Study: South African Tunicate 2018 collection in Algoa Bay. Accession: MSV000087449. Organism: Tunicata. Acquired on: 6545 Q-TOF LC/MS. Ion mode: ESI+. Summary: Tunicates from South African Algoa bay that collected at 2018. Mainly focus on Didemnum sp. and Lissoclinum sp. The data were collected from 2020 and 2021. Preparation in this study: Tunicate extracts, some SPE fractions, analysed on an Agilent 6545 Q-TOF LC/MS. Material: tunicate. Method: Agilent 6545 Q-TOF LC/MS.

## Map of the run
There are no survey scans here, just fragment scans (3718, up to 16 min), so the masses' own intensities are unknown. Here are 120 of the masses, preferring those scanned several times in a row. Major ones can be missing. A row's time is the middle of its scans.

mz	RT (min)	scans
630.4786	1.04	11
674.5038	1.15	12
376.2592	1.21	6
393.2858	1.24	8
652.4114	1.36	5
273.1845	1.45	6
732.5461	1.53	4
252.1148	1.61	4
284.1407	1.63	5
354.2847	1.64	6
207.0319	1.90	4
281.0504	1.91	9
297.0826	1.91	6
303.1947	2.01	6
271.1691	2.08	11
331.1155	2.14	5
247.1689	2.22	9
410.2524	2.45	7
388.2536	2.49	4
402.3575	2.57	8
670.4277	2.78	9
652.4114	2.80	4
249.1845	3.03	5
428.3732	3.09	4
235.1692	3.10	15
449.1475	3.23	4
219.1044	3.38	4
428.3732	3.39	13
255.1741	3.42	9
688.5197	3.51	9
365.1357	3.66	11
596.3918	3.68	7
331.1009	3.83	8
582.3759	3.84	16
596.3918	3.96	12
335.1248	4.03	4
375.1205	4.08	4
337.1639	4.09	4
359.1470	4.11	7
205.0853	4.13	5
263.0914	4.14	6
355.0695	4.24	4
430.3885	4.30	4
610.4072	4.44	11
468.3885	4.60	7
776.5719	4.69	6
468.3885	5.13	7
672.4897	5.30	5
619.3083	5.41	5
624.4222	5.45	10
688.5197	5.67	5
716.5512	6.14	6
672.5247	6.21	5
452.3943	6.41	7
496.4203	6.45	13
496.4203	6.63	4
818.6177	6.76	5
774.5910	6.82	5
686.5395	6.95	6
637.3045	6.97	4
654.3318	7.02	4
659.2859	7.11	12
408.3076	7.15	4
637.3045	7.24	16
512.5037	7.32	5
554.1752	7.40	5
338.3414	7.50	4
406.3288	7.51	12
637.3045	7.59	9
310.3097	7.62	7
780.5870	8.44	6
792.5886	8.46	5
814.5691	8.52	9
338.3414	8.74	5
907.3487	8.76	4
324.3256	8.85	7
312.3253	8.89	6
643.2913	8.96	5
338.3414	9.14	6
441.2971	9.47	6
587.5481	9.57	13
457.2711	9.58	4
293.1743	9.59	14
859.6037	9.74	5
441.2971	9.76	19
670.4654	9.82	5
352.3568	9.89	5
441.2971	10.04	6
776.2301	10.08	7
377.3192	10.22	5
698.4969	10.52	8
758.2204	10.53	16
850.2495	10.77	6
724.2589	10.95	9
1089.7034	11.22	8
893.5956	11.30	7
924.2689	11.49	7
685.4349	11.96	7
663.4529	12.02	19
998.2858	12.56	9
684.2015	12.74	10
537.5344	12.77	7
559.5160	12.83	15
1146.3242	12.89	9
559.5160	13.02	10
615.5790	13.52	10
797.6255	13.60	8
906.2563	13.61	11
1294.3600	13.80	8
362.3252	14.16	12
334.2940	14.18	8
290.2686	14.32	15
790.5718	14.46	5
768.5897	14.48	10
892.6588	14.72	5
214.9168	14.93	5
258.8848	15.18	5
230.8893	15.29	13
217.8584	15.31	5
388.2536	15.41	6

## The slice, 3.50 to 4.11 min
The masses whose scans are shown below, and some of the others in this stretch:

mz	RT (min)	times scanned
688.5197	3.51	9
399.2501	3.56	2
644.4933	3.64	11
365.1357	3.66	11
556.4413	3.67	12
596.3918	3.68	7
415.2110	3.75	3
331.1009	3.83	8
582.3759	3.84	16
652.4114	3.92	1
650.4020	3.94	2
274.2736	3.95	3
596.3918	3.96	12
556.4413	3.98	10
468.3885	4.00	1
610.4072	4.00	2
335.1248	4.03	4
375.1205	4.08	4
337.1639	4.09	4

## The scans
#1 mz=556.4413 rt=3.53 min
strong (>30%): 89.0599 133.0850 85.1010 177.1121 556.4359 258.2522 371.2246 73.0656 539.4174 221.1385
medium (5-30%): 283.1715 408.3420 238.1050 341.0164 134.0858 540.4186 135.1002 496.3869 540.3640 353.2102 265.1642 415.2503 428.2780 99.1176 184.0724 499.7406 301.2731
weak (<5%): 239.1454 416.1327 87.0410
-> Ion C28H62NO9+, likely [M+NH4]+ of C28H58O9; structure open. Class: Organooxygen compounds.
Peak assignments: 556.4359: C28H62NO9+ (precursor); 539.4174: C28H59O9+ (NH3 lost); 496.3869: C25H54NO8+ (C3H8O lost); 301.2731: C18H37O3+; 265.1642: C12H25O6+; 221.1385: C10H21O5+; 177.1121: C8H17O4+; 133.0850: C6H13O3+; 99.1176: C7H15+; 89.0599: C4H9O2+; 85.1010: C6H13+; 73.0656: C4H9O+
Candidates for C28H58O9 [M+NH4]+, with the chance of each: Octaethylene glycol monododecyl ether, CCCCCCCCCCCCOCCOCCOCCOCCOCCOCCOCCOCCO (50%); CCCCCCOCCOCCOCCOCCOCCOCCOCCOCCOCCCCCC (3%); something else (47%)

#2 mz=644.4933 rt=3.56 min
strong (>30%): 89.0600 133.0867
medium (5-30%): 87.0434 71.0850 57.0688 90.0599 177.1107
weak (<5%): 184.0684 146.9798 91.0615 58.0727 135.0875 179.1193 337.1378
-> Ion C32H70NO11+, likely [M+NH4]+ of C32H66O11; structure open. Class: Organooxygen compounds.
Peak assignments: 133.0867: C6H13O3+; 89.0600: C4H9O2+; 87.0434: C4H7O2+; 71.0850: C5H11+
Candidates for C32H66O11 [M+NH4]+, with the chance of each: CCCCCCCCCCCCOCCOCCOCCOCCOCCOCCOCCOCCOCCOCCO (52%); something else (48%)

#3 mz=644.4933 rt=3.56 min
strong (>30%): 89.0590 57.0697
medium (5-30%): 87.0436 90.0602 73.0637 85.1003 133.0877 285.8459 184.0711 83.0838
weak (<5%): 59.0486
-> Ion C32H70NO11+, likely [M+NH4]+ of C32H66O11; structure open. Class: Organooxygen compounds.
Peak assignments: 89.0590: C4H9O2+; 87.0436: C4H7O2+; 85.1003: C6H13+; 59.0486: C3H7O+; 57.0697: C4H9+
Candidates for C32H66O11 [M+NH4]+, with the chance of each: CCCCCCCCCCCCOCCOCCOCCOCCOCCOCCOCCOCCOCCOCCO (52%); something else (48%)

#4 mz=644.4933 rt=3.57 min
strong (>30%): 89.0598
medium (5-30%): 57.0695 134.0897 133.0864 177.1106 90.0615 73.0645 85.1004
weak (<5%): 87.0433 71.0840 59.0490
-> Ion C32H70NO11+, likely [M+NH4]+ of C32H66O11; structure open. Class: Organooxygen compounds.
Peak assignments: 133.0864: C6H13O3+; 89.0598: C4H9O2+; 85.1004: C6H13+; 73.0645: C4H9O+; 57.0695: C4H9+
Candidates for C32H66O11 [M+NH4]+, with the chance of each: CCCCCCCCCCCCOCCOCCOCCOCCOCCOCCOCCOCCOCCOCCO (53%); something else (47%)

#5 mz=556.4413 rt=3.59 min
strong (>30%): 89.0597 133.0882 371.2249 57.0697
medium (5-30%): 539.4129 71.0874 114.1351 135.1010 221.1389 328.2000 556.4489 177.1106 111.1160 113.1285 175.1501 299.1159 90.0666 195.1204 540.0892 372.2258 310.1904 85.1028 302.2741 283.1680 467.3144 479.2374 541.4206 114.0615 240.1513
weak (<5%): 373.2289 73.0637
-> Composition C28H62NO9+; not identified further. Class: Organooxygen compounds.
Peak assignments: 539.4129: C28H59O9+ (NH3 lost); 221.1389: C10H21O5+; 135.1010: C6H15O3+; 111.1160: C8H15+; 89.0597: C4H9O2+; 57.0697: C4H9+

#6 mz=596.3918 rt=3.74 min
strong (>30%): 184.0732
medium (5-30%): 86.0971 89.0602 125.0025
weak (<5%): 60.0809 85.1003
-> Composition C29H59NO9P+; not identified further. Class: Glycerophospholipids.
Peak assignments: 184.0732: C5H15NO4P+; 89.0602: C4H9O2+; 86.0971: C5H12N+; 60.0809: C3H10N+

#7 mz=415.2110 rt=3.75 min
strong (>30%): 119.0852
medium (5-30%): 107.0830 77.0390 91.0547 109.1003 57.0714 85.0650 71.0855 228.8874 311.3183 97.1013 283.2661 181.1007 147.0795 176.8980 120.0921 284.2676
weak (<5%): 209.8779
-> Composition C24H31O6+; not identified further.
Peak assignments: 181.1007: C14H13+; 147.0795: C10H11O+; 119.0852: C9H11+; 109.1003: C8H13+; 97.1013: C7H13+; 91.0547: C7H7+; 85.0650: C5H9O+; 77.0390: C6H5+; 71.0855: C5H11+

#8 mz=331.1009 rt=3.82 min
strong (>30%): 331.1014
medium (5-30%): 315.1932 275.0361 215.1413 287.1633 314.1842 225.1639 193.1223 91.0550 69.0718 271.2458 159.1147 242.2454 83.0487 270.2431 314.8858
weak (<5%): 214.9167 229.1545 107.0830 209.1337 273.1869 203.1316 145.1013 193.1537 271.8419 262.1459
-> By mass alone: 145.1013 C11H13+, 91.0550 C7H7+. Possible markers: 91.0550 (benzyl or tropylium).

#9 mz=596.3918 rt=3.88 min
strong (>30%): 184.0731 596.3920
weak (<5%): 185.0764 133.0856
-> Tentatively the lipid PC 21:0;O (C29H58NO9P, [M+H]+).
Peak assignments: 596.3920: C29H59NO9P+ (precursor); 184.0731: C5H15NO4P+

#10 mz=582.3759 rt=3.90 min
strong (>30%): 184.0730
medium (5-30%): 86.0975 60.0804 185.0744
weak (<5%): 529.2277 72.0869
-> Ion formula probably C28H57NO9P+. Class: Glycerophospholipids.
Peak assignments: 184.0730: C5H15NO4P+; 60.0804: C3H10N+
Candidates, with the chance of each: CCCCCCCCCC(=O)OCC(OC(=O)CCCCCCCCC)C(O)OP(=O)(O)OCC[N+](C)(C)C as [M]+ (10%); CCCCCCCCCCCC(=O)CCCCCCOCC(COP(=O)([O-])OCC(C(=O)O)[N+](C)(C)C)OC as [M+H]+ (4%); something else (86%)

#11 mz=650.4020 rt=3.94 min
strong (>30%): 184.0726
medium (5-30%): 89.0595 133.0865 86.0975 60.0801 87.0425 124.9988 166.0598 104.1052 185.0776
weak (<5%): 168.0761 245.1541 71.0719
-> Probably PC 24:2;O2, C32H60NO10P, as [M+H]+.
Peak assignments: 245.1541: C16H21O2+; 184.0726: C5H15NO4P+; 133.0865: C6H13O3+; 124.9988: C2H6O4P+; 89.0595: C4H9O2+; 60.0801: C3H10N+

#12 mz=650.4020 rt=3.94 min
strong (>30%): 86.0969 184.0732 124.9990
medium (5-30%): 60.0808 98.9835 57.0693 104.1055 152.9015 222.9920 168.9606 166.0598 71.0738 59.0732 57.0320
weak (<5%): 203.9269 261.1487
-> [M]+ of PC 24:2;O2, C32H61NO10P.
Peak assignments: 261.1487: C16H21O3+; 184.0732: C5H15NO4P+; 124.9990: C2H6O4P+; 98.9835: H4O4P+; 86.0969: C5H12N+; 60.0808: C3H10N+; 57.0693: C4H9+

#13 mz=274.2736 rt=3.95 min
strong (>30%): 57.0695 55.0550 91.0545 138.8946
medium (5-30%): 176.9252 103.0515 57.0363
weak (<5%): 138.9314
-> Composition C16H36NO2+; not identified further.
Peak assignments: 57.0695: C4H9+; 55.0550: C4H7+

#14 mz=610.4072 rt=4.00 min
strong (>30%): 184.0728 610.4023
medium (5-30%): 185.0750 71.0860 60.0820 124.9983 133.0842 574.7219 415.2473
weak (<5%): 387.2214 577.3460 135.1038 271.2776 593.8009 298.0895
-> Tentatively the lipid PC 22:0;O (C30H60NO9P, [M+H]+). A better scan would help confirm this.
Peak assignments: 610.4023: C30H61NO9P+ (precursor); 415.2473: C18H40O8P+; 184.0728: C5H15NO4P+; 71.0860: C5H11+

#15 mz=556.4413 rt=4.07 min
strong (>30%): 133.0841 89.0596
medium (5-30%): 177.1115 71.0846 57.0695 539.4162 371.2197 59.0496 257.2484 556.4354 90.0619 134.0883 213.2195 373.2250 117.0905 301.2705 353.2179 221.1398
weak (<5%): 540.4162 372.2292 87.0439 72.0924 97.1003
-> Ion C28H62NO9+, likely [M+NH4]+ of C28H58O9; structure open. Class: Organooxygen compounds.
Peak assignments: 556.4354: C28H62NO9+ (precursor); 539.4162: C28H59O9+ (NH3 lost); 257.2484: C16H33O2+; 177.1115: C8H17O4+; 117.0905: C6H13O2+; 89.0596: C4H9O2+; 87.0439: C4H7O2+; 71.0846: C5H11+; 59.0496: C3H7O+; 57.0695: C4H9+
Candidates for C28H58O9 [M+NH4]+, with the chance of each: Octaethylene glycol monododecyl ether, CCCCCCCCCCCCOCCOCCOCCOCCOCCOCCOCCOCCO (50%); CCCCCCOCCOCCOCCOCCOCCOCCOCCOCCOCCCCCC (3%); something else (47%)

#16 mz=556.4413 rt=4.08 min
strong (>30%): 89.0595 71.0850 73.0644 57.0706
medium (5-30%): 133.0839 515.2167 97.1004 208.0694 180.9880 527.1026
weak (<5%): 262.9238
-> Likely Octaethylene glycol monododecyl ether, CCCCCCCCCCCCOCCOCCOCCOCCOCCOCCOCCOCCO or a close isomer (C28H58O9, [M+NH4]+). Class: Organooxygen compounds.
Peak assignments: 97.1004: C7H13+; 89.0595: C4H9O2+; 73.0644: C4H9O+; 71.0850: C5H11+; 57.0706: C4H9+

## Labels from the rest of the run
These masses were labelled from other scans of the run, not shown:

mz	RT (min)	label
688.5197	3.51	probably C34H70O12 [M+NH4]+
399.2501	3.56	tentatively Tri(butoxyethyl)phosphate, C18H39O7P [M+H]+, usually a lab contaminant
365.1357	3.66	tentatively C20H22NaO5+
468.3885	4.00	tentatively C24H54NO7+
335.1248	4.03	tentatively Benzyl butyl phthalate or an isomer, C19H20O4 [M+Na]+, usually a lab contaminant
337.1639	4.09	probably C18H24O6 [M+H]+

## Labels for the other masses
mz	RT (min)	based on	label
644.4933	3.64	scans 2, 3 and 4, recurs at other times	probably C32H66O11 [M+NH4]+ (perhaps background, or a peak's tail)
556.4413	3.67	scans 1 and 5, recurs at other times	probably C28H58O9 [M+NH4]+ (perhaps background, or a peak's tail)
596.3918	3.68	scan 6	C29H59NO9P+
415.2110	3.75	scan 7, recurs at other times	C24H31O6+ (perhaps background, or a peak's tail)
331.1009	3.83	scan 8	unknown
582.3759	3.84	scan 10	tentatively C28H57NO9P+
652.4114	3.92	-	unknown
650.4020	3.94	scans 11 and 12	likely PC 24:2;O2, C32H60NO10P [M+H]+
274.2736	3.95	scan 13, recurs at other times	C16H36NO2+ (perhaps background, or a peak's tail)
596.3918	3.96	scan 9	tentatively PC 21:0;O, C29H58NO9P [M+H]+
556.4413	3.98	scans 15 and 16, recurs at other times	likely Octaethylene glycol monododecyl ether or an isomer, C28H58O9 [M+NH4]+, usually a lab contaminant (perhaps background, or a peak's tail)
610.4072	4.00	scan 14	tentatively PC 22:0;O, C30H60NO9P [M+H]+
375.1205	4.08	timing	probably [M+K]+ of the molecule that gives 337.1639 (C18H24O6)

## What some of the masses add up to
- At 4.09 min, 2 masses probably come from one molecule, C18H24O6: 337.1639 [M+H]+ and 375.1205 [M+K]+.